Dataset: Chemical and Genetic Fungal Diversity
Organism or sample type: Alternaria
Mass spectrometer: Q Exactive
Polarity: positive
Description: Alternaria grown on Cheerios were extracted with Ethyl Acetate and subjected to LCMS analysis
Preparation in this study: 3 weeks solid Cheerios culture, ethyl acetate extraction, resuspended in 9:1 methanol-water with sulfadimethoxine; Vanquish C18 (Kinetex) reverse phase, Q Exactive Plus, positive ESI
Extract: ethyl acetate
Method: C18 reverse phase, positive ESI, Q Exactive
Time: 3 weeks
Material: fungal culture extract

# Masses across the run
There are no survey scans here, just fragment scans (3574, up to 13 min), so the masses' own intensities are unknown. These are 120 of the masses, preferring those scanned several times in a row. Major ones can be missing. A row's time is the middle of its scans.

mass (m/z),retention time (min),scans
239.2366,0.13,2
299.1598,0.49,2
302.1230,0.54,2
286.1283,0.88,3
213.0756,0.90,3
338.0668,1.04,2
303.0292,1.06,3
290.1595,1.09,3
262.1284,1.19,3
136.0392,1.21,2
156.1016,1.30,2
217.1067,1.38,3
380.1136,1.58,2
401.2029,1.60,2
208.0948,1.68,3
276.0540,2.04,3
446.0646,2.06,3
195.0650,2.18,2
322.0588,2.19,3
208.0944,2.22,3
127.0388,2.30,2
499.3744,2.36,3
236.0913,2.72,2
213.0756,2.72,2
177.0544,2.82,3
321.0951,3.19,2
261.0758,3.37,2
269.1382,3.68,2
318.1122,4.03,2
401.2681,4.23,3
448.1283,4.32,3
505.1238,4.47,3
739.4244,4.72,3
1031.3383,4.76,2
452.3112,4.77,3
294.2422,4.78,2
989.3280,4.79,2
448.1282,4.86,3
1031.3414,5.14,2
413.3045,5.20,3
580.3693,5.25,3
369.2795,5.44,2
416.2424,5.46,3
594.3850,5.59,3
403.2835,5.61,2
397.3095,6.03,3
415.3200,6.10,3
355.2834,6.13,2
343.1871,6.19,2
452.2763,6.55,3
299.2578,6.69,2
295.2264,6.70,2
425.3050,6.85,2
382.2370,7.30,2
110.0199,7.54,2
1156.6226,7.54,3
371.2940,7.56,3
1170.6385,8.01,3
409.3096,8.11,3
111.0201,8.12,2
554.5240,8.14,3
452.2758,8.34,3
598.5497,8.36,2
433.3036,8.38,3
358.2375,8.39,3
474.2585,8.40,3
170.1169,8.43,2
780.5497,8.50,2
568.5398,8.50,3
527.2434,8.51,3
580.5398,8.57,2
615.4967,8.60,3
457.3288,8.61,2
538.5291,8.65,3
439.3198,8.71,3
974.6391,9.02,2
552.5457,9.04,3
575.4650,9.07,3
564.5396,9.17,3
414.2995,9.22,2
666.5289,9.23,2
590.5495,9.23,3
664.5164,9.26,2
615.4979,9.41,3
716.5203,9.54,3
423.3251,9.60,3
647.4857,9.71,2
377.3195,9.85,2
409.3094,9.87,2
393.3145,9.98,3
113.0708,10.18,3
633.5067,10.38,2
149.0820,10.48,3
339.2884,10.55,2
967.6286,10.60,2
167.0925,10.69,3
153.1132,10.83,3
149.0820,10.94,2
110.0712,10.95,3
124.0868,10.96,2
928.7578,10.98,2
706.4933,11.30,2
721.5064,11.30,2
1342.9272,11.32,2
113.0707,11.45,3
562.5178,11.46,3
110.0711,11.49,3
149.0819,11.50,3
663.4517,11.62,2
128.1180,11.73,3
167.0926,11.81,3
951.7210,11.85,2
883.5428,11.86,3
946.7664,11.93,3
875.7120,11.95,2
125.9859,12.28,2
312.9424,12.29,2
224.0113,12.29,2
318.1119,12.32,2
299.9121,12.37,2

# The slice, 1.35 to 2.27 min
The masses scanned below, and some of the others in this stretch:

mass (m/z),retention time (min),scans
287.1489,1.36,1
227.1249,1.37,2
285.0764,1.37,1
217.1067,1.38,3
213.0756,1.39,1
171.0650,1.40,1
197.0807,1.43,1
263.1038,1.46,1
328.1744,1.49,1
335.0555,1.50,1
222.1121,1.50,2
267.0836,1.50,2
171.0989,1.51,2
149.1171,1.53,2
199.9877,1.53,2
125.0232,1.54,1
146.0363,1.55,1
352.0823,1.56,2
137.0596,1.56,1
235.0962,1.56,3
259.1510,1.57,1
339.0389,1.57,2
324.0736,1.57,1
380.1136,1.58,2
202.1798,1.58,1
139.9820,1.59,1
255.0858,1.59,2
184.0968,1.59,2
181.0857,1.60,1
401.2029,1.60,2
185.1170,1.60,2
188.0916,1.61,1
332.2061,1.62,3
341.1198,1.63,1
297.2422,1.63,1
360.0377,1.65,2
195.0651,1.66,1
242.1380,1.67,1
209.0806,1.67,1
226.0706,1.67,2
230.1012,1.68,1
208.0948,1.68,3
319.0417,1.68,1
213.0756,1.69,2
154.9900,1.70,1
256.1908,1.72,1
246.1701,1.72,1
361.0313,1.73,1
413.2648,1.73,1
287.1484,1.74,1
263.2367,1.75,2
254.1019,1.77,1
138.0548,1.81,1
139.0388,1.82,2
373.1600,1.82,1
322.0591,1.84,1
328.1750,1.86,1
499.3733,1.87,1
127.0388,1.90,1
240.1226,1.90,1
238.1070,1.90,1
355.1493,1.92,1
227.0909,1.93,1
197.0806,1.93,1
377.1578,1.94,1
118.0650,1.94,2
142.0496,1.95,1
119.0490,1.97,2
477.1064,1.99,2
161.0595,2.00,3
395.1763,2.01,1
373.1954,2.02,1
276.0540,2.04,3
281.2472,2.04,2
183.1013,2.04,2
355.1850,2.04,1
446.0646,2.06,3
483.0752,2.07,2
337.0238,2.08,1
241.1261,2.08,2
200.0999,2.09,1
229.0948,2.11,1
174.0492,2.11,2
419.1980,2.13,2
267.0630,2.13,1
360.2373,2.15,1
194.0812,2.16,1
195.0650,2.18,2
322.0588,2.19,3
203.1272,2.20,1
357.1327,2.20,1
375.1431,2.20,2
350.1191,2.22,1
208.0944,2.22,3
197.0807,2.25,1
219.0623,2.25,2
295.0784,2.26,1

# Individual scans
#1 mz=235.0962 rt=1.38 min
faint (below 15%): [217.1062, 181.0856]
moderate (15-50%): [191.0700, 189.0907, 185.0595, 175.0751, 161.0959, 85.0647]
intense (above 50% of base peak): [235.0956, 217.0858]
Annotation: The ion is C13H15O4+. (p = 1.00).
Peak formulas, by exact mass: m/z 235.0956 C13H15O4+ (precursor); m/z 217.0858 C13H13O3+; m/z 191.0700 C11H11O3+; m/z 189.0907 C12H13O2+; m/z 185.0595 C12H9O2+; m/z 181.0856 C10H13O3+; m/z 175.0751 C11H11O2+; m/z 161.0959 C11H13O+; m/z 85.0647 C5H9O+

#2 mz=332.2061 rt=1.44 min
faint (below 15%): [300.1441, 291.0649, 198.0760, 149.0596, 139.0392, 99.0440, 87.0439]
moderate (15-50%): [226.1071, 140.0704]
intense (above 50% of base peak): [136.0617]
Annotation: The ion is C16H30NO6+. This scan alone may not settle the call.

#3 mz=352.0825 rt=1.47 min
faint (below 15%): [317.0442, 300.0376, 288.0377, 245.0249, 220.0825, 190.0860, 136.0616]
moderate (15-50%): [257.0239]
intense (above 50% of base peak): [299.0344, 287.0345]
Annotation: Tentatively CC(=O)Nc1ccc(C(O)C(CO)NC(=O)C(Cl)Cl)cc1 (C13H16Cl2N2O4, [M+NH4]+). (p = 0.66). Class: Benzene and substituted derivatives.
Peak formulas, by exact mass: m/z 317.0442 C13H15Cl2N2O3+; m/z 299.0344 C13H13Cl2N2O2+; m/z 287.0345 C12H13Cl2N2O2+; m/z 257.0239 C11H11Cl2N2O+; m/z 245.0249 C10H11Cl2N2O+; m/z 190.0860 C11H12NO2+
Possible structures for C13H16Cl2N2O4 [M+NH4]+ (probability): CC(=O)Nc1ccc(C(O)C(CO)NC(=O)C(Cl)Cl)cc1 (0.66); CC(=O)Nc1cccc(C(O)C(CO)NC(=O)C(Cl)Cl)c1 (in silico) (0.03); something else (0.31)

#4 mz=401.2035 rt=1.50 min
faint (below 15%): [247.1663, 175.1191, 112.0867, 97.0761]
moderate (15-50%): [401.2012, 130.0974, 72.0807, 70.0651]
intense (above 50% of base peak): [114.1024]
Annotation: Fragments with one fitting formula: 130.0974 C5H12N3O+, 114.1024 C5H12N3+, 112.0867 C5H10N3+, 97.0761 C5H9N2+, 72.0807 C4H10N+, 70.0651 C4H8N+. Commonly read as 70.0651 (proline immonium), though other structures fit.

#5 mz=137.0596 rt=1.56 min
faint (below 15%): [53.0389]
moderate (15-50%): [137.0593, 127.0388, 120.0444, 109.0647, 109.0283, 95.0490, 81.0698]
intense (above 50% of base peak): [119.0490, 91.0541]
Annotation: The ion is C8H9O2+. (p = 1.00).
Peak formulas, by exact mass: m/z 137.0593 C8H9O2+ (precursor); m/z 119.0490 C8H7O+; m/z 109.0647 C7H9O+; m/z 109.0283 C6H5O2+; m/z 95.0490 C6H7O+; m/z 91.0541 C7H7+; m/z 81.0698 C6H9+; m/z 53.0389 C4H5+

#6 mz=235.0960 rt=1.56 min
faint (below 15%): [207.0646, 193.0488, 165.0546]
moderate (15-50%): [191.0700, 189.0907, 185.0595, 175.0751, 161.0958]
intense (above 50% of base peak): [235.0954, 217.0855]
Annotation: Likely formula C13H14O4 ([M+H]+, ion C13H15O4+). (p = 0.82).
Peak formulas, by exact mass: m/z 235.0954 C13H15O4+ (precursor); m/z 217.0855 C13H13O3+; m/z 207.0646 C11H11O4+; m/z 193.0488 C10H9O4+; m/z 191.0700 C11H11O3+; m/z 189.0907 C12H13O2+; m/z 185.0595 C12H9O2+; m/z 175.0751 C11H11O2+; m/z 165.0546 C9H9O3+; m/z 161.0958 C11H13O+

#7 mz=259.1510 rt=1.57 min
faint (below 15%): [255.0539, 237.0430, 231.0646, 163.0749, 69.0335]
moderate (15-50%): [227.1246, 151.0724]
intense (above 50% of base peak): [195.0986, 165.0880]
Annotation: Likely formula C9H18N6O3 ([M+H]+, ion C9H19N6O3+). (p = 0.94). Class: Triazines.
Peak formulas, by exact mass: m/z 227.1246 C8H15N6O2+; m/z 195.0986 C7H11N6O+; m/z 165.0880 C6H9N6+; m/z 69.0335 C4H5O+
Possible structures for C9H18N6O3 [M+H]+ (probability): COCNc1nc(NCOC)nc(NCOC)n1 (0.45); COCNc1nc(N)nc(N(COC)COC)n1 (0.24); something else (0.31)

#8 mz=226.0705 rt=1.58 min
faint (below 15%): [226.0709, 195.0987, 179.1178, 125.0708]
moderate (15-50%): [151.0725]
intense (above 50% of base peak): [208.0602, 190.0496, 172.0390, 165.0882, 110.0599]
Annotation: Likely formula C10H11NO5 ([M+H]+, ion C10H12NO5+). (p = 0.99).
Peak formulas, by exact mass: m/z 226.0709 C10H12NO5+ (precursor); m/z 208.0602 C10H10NO4+; m/z 190.0496 C10H8NO3+; m/z 172.0390 C10H6NO2+; m/z 110.0599 C6H8NO+
Possible structures for C10H11NO5 [M+H]+ (probability): O=C(O)CC(O)C(=O)Nc1ccccc1O (in silico) (0.07); O=C(CC(O)C(=O)O)Nc1ccccc1O (in silico) (0.03); something else (0.90)

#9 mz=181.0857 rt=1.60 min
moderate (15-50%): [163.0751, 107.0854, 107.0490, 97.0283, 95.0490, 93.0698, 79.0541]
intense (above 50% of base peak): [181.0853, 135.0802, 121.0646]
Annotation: The ion is C10H13O3+. (p = 1.00).
Peak formulas, by exact mass: m/z 181.0853 C10H13O3+ (precursor); m/z 163.0751 C10H11O2+; m/z 135.0802 C9H11O+; m/z 121.0646 C8H9O+; m/z 107.0854 C8H11+; m/z 107.0490 C7H7O+; m/z 97.0283 C5H5O2+; m/z 95.0490 C6H7O+; m/z 93.0698 C7H9+; m/z 79.0541 C6H7+

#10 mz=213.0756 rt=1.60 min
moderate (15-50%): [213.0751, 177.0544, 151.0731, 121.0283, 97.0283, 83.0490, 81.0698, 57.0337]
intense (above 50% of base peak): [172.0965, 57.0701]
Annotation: Neutral losses: 2 H2O to 177.0544. Fragments with one fitting formula: 97.0283 C5H5O2+, 83.0490 C5H7O+, 81.0698 C6H9+, 57.0701 C4H9+, 57.0337 C3H5O+.

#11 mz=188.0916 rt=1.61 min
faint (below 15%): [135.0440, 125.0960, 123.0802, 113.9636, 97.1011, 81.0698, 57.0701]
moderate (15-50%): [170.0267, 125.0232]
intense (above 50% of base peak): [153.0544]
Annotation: Likely formula C8H10O4 ([M+NH4]+, ion C8H14NO4+). (p = 0.94). Class: Furans.
Peak formulas, by exact mass: m/z 153.0544 C8H9O3+; m/z 135.0440 C8H7O2+; m/z 125.0232 C6H5O3+; m/z 97.1011 C7H13+; m/z 81.0698 C6H9+; m/z 57.0701 C4H9+

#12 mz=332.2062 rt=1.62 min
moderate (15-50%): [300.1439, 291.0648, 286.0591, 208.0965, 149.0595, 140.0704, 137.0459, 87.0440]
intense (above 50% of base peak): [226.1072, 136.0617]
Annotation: Tentative composition C16H30NO6+. This scan alone may not settle the call.

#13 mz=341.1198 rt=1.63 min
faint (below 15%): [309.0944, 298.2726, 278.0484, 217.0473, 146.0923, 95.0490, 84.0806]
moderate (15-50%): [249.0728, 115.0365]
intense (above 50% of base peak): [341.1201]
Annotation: Neutral losses: CH4O to 309.0944. Fragments with one fitting formula: 146.0923 C5H12N3O2+, 95.0490 C6H7O+, 84.0806 C5H10N+. Formula candidates: C12H17N6O6+ 0.32.

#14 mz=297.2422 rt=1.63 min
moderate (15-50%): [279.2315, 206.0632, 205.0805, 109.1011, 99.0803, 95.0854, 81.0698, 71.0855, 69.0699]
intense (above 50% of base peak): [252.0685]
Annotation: The ion is C18H33O3+. (p = 0.98).
Peak formulas, by exact mass: m/z 279.2315 C18H31O2+; m/z 109.1011 C8H13+; m/z 99.0803 C6H11O+; m/z 95.0854 C7H11+; m/z 81.0698 C6H9+; m/z 71.0855 C5H11+; m/z 69.0699 C5H9+

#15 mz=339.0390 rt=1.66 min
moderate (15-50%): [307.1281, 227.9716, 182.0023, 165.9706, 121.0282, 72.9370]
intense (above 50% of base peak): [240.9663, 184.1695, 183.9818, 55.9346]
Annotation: Reads as iron adduct ion (FeC13H17NO6+). (p = 0.80)

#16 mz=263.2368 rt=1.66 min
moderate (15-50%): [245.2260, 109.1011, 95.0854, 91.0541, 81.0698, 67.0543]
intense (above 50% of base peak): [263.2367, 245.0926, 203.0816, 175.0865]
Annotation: Neutral losses: H2O to 245.2260. Fragments with one fitting formula: 109.1011 C8H13+, 95.0854 C7H11+, 91.0541 C7H7+, 81.0698 C6H9+, 67.0543 C5H7+. Commonly read as 91.0541 (benzyl or tropylium), though other structures fit.

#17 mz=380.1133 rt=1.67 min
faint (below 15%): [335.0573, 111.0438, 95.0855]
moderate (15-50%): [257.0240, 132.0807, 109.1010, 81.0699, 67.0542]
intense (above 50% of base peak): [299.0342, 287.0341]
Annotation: Fragments with one fitting formula: 132.0807 C9H10N+, 111.0438 C6H7O2+, 109.1010 C8H13+, 95.0855 C7H11+, 81.0699 C6H9+, 67.0542 C5H7+.

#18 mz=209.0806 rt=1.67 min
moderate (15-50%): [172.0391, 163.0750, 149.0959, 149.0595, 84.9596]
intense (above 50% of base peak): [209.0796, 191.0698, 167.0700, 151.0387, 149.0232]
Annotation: Formula only (level 4): ion C11H13O4+; adduct uncertain.
Peak formulas, by exact mass: m/z 209.0796 C11H13O4+ (precursor); m/z 191.0698 C11H11O3+; m/z 167.0700 C9H11O3+; m/z 163.0750 C10H11O2+; m/z 151.0387 C8H7O3+; m/z 149.0595 C9H9O2+; m/z 149.0232 C8H5O3+

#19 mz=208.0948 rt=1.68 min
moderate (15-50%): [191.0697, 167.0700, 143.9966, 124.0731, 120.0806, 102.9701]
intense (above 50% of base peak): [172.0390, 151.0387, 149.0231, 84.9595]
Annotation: Tentative composition C9H15NNaO3+. Another ion of the same compound would help confirm this.

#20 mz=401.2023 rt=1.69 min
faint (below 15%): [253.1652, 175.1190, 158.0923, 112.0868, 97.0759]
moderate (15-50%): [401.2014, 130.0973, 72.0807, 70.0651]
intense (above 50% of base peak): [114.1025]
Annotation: Formula candidates: C17H29N4O7+ 0.55. If right, neutral C17H28N4O7, [M+H]+. If C17H29N4O7+: fragments: 175.1190 C6H15N4O2+, 158.0923 C6H12N3O2+, 130.0973 C5H12N3O+, 114.1025 C5H12N3+, 112.0868 C5H10N3+, 97.0759 C5H9N2+, 72.0807 C4H10N+, 70.0651 C4H8N+.

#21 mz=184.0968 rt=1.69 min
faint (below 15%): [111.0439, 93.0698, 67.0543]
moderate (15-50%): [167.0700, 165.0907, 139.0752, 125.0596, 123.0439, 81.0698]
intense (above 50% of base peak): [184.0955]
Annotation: The ion is C9H14NO3+. (p = 1.00).
Peak formulas, by exact mass: m/z 184.0955 C9H14NO3+ (precursor); m/z 167.0700 C9H11O3+; m/z 139.0752 C8H11O2+; m/z 125.0596 C7H9O2+; m/z 123.0439 C7H7O2+; m/z 111.0439 C6H7O2+; m/z 93.0698 C7H9+; m/z 81.0698 C6H9+; m/z 67.0543 C5H7+

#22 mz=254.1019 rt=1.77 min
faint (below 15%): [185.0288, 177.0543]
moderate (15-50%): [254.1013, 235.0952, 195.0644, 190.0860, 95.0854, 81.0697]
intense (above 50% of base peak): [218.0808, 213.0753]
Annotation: The ion is C12H16NO5+. (p = 0.98).
Peak formulas, by exact mass: m/z 254.1013 C12H16NO5+ (precursor); m/z 218.0808 C12H12NO3+; m/z 213.0753 C10H13O5+; m/z 195.0644 C10H11O4+; m/z 190.0860 C11H12NO2+; m/z 177.0543 C10H9O3+; m/z 95.0854 C7H11+; m/z 81.0697 C6H9+

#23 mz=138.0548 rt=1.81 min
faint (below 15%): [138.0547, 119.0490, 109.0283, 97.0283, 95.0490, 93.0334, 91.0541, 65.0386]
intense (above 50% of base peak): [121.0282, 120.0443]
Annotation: The ion is C7H8NO2+. (p = 1.00).
Peak formulas, by exact mass: m/z 138.0547 C7H8NO2+ (precursor); m/z 121.0282 C7H5O2+; m/z 120.0443 C7H6NO+; m/z 109.0283 C6H5O2+; m/z 97.0283 C5H5O2+; m/z 95.0490 C6H7O+; m/z 93.0334 C6H5O+; m/z 65.0386 C5H5+

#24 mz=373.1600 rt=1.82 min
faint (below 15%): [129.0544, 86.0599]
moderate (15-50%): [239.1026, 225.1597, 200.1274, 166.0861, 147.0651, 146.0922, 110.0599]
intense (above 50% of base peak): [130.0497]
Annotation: Tentative composition C16H25N2O8+. (p = 0.89).
Peak formulas, by exact mass: m/z 239.1026 C11H15N2O4+; m/z 225.1597 C12H21N2O2+; m/z 200.1274 C10H18NO3+; m/z 166.0861 C9H12NO2+; m/z 147.0651 C6H11O4+; m/z 130.0497 C5H8NO3+; m/z 129.0544 C6H9O3+; m/z 110.0599 C6H8NO+; m/z 86.0599 C4H8NO+

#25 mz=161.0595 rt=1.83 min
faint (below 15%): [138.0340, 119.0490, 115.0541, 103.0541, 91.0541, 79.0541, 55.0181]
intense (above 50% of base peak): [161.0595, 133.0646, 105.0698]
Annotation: The ion is C10H9O2+. (p = 1.00).
Peak formulas, by exact mass: m/z 161.0595 C10H9O2+ (precursor); m/z 133.0646 C9H9O+; m/z 119.0490 C8H7O+; m/z 115.0541 C9H7+; m/z 105.0698 C8H9+; m/z 103.0541 C8H7+; m/z 91.0541 C7H7+; m/z 79.0541 C6H7+; m/z 55.0181 C3H3O+

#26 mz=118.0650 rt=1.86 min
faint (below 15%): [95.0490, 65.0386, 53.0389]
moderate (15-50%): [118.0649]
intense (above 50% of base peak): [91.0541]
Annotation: The ion is C8H8N+. (p = 1.00).
Peak formulas, by exact mass: m/z 118.0649 C8H8N+ (precursor); m/z 91.0541 C7H7+; m/z 65.0386 C5H5+; m/z 53.0389 C4H5+

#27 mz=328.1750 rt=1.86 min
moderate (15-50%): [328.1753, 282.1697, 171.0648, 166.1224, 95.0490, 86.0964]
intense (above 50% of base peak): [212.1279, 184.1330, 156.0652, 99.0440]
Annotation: Likely formula C16H25NO6 ([M+H]+, ion C16H26NO6+). (p = 0.85).
Peak formulas, by exact mass: m/z 328.1753 C16H26NO6+ (precursor); m/z 282.1697 C15H24NO4+; m/z 212.1279 C11H18NO3+; m/z 184.1330 C10H18NO2+; m/z 171.0648 C8H11O4+; m/z 166.1224 C10H16NO+; m/z 156.0652 C7H10NO3+; m/z 99.0440 C5H7O2+; m/z 95.0490 C6H7O+; m/z 86.0964 C5H12N+

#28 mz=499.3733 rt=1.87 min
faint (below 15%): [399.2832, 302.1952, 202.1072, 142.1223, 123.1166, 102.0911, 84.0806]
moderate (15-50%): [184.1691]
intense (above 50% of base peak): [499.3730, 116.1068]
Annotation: Likely formula C27H50N2O6 ([M+H]+, ion C27H51N2O6+). (p = 0.94).
Peak formulas, by exact mass: m/z 499.3730 C27H51N2O6+ (precursor); m/z 302.1952 C15H28NO5+; m/z 202.1072 C9H16NO4+; m/z 184.1691 C11H22NO+; m/z 142.1223 C8H16NO+; m/z 123.1166 C9H15+; m/z 116.1068 C6H14NO+; m/z 102.0911 C5H12NO+; m/z 84.0806 C5H10N+

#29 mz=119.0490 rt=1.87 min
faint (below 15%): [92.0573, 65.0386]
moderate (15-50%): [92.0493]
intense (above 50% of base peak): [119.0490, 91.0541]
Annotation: The ion is C8H7O+. (p = 1.00).
Peak formulas, by exact mass: m/z 119.0490 C8H7O+ (precursor); m/z 91.0541 C7H7+; m/z 65.0386 C5H5+

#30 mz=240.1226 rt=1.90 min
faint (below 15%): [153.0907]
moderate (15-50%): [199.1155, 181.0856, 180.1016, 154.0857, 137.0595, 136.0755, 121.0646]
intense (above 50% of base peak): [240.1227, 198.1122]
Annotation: The ion is C12H18NO4+. (p = 0.94).
Peak formulas, by exact mass: m/z 240.1227 C12H18NO4+ (precursor); m/z 198.1122 C10H16NO3+; m/z 181.0856 C10H13O3+; m/z 180.1016 C10H14NO2+; m/z 154.0857 C8H12NO2+; m/z 153.0907 C9H13O2+; m/z 137.0595 C8H9O2+; m/z 136.0755 C8H10NO+; m/z 121.0646 C8H9O+

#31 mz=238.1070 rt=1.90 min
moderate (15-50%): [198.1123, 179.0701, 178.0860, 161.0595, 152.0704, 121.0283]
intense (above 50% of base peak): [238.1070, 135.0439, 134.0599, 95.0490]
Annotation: The ion is C12H16NO4+. (p = 0.99).
Peak formulas, by exact mass: m/z 238.1070 C12H16NO4+ (precursor); m/z 179.0701 C10H11O3+; m/z 178.0860 C10H12NO2+; m/z 161.0595 C10H9O2+; m/z 152.0704 C8H10NO2+; m/z 135.0439 C8H7O2+; m/z 134.0599 C8H8NO+; m/z 121.0283 C7H5O2+; m/z 95.0490 C6H7O+

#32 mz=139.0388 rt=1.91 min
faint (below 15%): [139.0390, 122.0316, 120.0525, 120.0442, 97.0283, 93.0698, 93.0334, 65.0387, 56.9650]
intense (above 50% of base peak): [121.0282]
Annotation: The ion is C7H7O3+. (p = 1.00).
Peak formulas, by exact mass: m/z 139.0390 C7H7O3+ (precursor); m/z 121.0282 C7H5O2+; m/z 97.0283 C5H5O2+; m/z 93.0334 C6H5O+; m/z 65.0387 C5H5+

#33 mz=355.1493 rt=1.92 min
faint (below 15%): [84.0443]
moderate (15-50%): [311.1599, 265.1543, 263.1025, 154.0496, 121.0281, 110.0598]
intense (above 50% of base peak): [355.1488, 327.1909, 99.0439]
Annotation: Neutral losses: CO2 to 311.1599. Fragments with one fitting formula: 154.0496 C7H8NO3+, 110.0598 C6H8NO+, 99.0439 C5H7O2+, 84.0443 C4H6NO+. Commonly read as 84.0443 (glutamate or glutamine fragment), though other structures fit.

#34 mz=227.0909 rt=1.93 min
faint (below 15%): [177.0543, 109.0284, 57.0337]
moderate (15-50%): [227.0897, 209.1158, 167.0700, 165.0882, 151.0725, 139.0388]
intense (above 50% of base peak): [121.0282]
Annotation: Likely formula C11H14O5 ([M+H]+, ion C11H15O5+). (p = 0.91).
Peak formulas, by exact mass: m/z 227.0897 C11H15O5+ (precursor); m/z 177.0543 C10H9O3+; m/z 167.0700 C9H11O3+; m/z 139.0388 C7H7O3+; m/z 121.0282 C7H5O2+; m/z 109.0284 C6H5O2+; m/z 57.0337 C3H5O+

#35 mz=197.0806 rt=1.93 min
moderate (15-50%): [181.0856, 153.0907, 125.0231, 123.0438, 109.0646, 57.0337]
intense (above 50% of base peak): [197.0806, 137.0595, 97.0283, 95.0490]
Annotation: The ion is C10H13O4+. (p = 1.00).
Peak formulas, by exact mass: m/z 197.0806 C10H13O4+ (precursor); m/z 153.0907 C9H13O2+; m/z 137.0595 C8H9O2+; m/z 125.0231 C6H5O3+; m/z 123.0438 C7H7O2+; m/z 109.0646 C7H9O+; m/z 97.0283 C5H5O2+; m/z 95.0490 C6H7O+; m/z 57.0337 C3H5O+

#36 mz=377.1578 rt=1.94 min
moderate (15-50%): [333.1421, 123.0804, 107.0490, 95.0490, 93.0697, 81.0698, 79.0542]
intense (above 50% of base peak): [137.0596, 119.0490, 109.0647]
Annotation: The ion is C20H25O7+. (p = 0.99).
Peak formulas, by exact mass: m/z 137.0596 C8H9O2+; m/z 123.0804 C8H11O+; m/z 119.0490 C8H7O+; m/z 109.0647 C7H9O+; m/z 107.0490 C7H7O+; m/z 95.0490 C6H7O+; m/z 93.0697 C7H9+; m/z 81.0698 C6H9+; m/z 79.0542 C6H7+

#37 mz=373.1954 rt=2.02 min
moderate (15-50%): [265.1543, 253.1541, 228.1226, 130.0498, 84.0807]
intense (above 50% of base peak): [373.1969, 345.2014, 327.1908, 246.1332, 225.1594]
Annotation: The ion is C17H29N2O7+. (p = 0.99).
Peak formulas, by exact mass: m/z 373.1969 C17H29N2O7+ (precursor); m/z 345.2014 C16H29N2O6+; m/z 327.1908 C16H27N2O5+; m/z 265.1543 C14H21N2O3+; m/z 253.1541 C13H21N2O3+; m/z 246.1332 C11H20NO5+; m/z 228.1226 C11H18NO4+; m/z 225.1594 C12H21N2O2+; m/z 130.0498 C5H8NO3+; m/z 84.0807 C5H10N+

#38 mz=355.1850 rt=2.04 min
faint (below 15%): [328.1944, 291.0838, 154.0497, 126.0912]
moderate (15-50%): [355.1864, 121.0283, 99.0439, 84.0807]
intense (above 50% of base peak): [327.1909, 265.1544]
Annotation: The ion is C17H27N2O6+. (p = 0.99).
Peak formulas, by exact mass: m/z 355.1864 C17H27N2O6+ (precursor); m/z 327.1909 C16H27N2O5+; m/z 265.1544 C14H21N2O3+; m/z 154.0497 C7H8NO3+; m/z 126.0912 C7H12NO+; m/z 121.0283 C7H5O2+; m/z 99.0439 C5H7O2+; m/z 84.0807 C5H10N+

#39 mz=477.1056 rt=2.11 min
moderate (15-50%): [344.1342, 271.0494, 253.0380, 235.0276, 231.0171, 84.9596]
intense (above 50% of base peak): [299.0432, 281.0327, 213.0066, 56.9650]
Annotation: Likely metal adduct ion. (p = 0.78)

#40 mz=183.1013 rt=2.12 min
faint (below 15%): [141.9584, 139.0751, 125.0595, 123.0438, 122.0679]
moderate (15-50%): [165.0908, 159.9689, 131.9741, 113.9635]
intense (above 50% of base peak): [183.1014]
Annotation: Tentative composition C10H15O3+. (p = 0.85).
Peak formulas, by exact mass: m/z 183.1014 C10H15O3+ (precursor); m/z 165.0908 C10H13O2+; m/z 139.0751 C8H11O2+; m/z 125.0595 C7H9O2+; m/z 123.0438 C7H7O2+

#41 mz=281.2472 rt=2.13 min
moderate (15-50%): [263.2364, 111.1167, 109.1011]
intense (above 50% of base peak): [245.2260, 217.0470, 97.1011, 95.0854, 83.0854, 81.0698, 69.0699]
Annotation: The ion is C18H33O2+. (p = 1.00). Class: Fatty Acyls.
Peak formulas, by exact mass: m/z 263.2364 C18H31O+; m/z 245.2260 C18H29+; m/z 111.1167 C8H15+; m/z 109.1011 C8H13+; m/z 97.1011 C7H13+; m/z 95.0854 C7H11+; m/z 83.0854 C6H11+; m/z 81.0698 C6H9+; m/z 69.0699 C5H9+

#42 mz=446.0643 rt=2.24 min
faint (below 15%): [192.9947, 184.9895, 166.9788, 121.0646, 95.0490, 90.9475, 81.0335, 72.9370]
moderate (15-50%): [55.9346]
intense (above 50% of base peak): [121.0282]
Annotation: Fragments with one fitting formula: 121.0646 C8H9O+, 95.0490 C6H7O+, 81.0335 C5H5O+. Formula candidates: C19H16N3O8S+ 0.28.

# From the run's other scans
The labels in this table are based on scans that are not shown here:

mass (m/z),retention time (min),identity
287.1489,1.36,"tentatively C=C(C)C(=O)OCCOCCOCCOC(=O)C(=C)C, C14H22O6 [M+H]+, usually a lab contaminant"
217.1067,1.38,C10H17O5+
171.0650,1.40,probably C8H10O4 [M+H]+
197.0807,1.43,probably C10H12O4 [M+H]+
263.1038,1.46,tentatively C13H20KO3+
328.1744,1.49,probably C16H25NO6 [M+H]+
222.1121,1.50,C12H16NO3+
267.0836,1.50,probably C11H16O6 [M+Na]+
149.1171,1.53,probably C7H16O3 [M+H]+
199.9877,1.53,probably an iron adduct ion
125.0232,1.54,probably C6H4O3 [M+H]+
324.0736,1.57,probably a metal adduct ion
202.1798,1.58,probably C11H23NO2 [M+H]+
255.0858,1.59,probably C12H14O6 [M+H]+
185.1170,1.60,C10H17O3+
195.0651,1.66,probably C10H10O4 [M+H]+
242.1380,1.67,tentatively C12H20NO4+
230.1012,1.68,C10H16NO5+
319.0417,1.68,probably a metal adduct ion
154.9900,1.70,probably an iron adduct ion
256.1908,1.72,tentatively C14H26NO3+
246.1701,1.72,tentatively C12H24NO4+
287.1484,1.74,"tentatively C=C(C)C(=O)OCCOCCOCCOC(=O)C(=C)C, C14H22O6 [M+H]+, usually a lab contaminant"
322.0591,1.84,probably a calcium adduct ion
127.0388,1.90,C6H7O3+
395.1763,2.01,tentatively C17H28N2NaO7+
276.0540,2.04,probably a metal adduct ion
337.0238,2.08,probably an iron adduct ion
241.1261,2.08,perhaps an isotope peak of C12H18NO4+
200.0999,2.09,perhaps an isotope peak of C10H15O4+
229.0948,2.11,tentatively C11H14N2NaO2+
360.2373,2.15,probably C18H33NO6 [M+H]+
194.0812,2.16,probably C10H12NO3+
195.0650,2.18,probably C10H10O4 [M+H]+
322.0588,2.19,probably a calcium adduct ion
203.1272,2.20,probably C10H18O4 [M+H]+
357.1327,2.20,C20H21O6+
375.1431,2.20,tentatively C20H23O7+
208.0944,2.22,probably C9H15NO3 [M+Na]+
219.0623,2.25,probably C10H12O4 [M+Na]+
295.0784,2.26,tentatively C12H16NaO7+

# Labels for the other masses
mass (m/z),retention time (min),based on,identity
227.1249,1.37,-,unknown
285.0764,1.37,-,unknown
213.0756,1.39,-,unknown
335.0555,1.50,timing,probably [M+H]+ of the molecule that gives 352.0823 (tentatively CC(=O)Nc1ccc(C(O)C(CO)NC(=O)C(Cl)Cl)cc1)
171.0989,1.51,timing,probably [M+Na]+ of the molecule that gives 149.1171 (C7H16O3)
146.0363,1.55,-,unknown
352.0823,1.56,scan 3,"tentatively CC(=O)Nc1ccc(C(O)C(CO)NC(=O)C(Cl)Cl)cc1, C13H16Cl2N2O4 [M+NH4]+"
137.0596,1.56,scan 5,C8H9O2+
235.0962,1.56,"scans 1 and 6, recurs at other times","probably C13H14O4 [M+H]+ (perhaps background, or a peak's tail)"
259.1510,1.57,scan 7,probably C9H18N6O3 [M+H]+
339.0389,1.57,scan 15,probably an iron adduct ion
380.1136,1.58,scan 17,unknown
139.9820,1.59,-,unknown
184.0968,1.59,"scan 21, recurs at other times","C9H14NO3+ (perhaps background, or a peak's tail)"
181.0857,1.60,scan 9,C10H13O3+
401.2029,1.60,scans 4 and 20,unknown
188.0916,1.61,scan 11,probably C8H10O4 [M+NH4]+
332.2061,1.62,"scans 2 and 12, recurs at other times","probably C16H30NO6+ (perhaps background, or a peak's tail)"
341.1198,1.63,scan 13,unknown
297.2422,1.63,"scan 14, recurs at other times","C18H33O3+ (perhaps background, or a peak's tail)"
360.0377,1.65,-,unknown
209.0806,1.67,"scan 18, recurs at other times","C11H13O4+ (perhaps background, or a peak's tail)"
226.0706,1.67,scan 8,probably C10H11NO5 [M+H]+
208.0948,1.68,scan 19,tentatively C9H15NNaO3+
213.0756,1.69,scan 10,unknown
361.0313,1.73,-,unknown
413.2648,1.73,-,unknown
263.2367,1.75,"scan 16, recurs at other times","unknown (perhaps background, or a peak's tail)"
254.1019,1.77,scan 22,C12H16NO5+
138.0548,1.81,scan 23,C7H8NO2+
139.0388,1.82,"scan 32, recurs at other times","C7H7O3+ (perhaps background, or a peak's tail)"
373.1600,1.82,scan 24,tentatively C16H25N2O8+
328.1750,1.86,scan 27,probably C16H25NO6 [M+H]+
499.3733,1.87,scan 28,probably C27H50N2O6 [M+H]+
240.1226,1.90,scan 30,C12H18NO4+
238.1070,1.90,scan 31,C12H16NO4+
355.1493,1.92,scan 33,unknown
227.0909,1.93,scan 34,probably C11H14O5 [M+H]+
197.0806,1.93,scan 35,C10H13O4+
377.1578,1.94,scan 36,C20H25O7+
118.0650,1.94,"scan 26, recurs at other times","C8H8N+ (perhaps background, or a peak's tail)"
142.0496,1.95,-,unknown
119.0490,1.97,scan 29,C8H7O+
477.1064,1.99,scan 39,probably a metal adduct ion
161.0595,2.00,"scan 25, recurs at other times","C10H9O2+ (perhaps background, or a peak's tail)"
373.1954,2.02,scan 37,C17H29N2O7+
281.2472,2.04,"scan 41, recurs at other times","C18H33O2+ (perhaps background, or a peak's tail)"
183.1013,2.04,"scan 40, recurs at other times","tentatively C10H15O3+ (perhaps background, or a peak's tail)"
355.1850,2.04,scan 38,C17H27N2O6+
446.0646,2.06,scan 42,unknown
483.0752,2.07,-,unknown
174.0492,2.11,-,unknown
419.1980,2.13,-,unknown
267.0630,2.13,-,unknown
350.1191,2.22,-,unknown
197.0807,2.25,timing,probably [M+H]+ of the molecule that gives 219.0623 (C10H12O4)

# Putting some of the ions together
- At 1.53 min, 2 masses probably come from one molecule, C7H16O3: 149.1171 [M+H]+ and 171.0989 [M+Na]+.
- At 1.56 min, 2 masses probably come from one molecule, tentatively CC(=O)Nc1ccc(C(O)C(CO)NC(=O)C(Cl)Cl)cc1 (C13H16Cl2N2O4): 352.0823 [M+NH4]+ and 335.0555 [M+H]+.
- At 2.25 min, 2 masses probably come from one molecule, C10H12O4: 219.0623 [M+Na]+ and 197.0807 [M+H]+.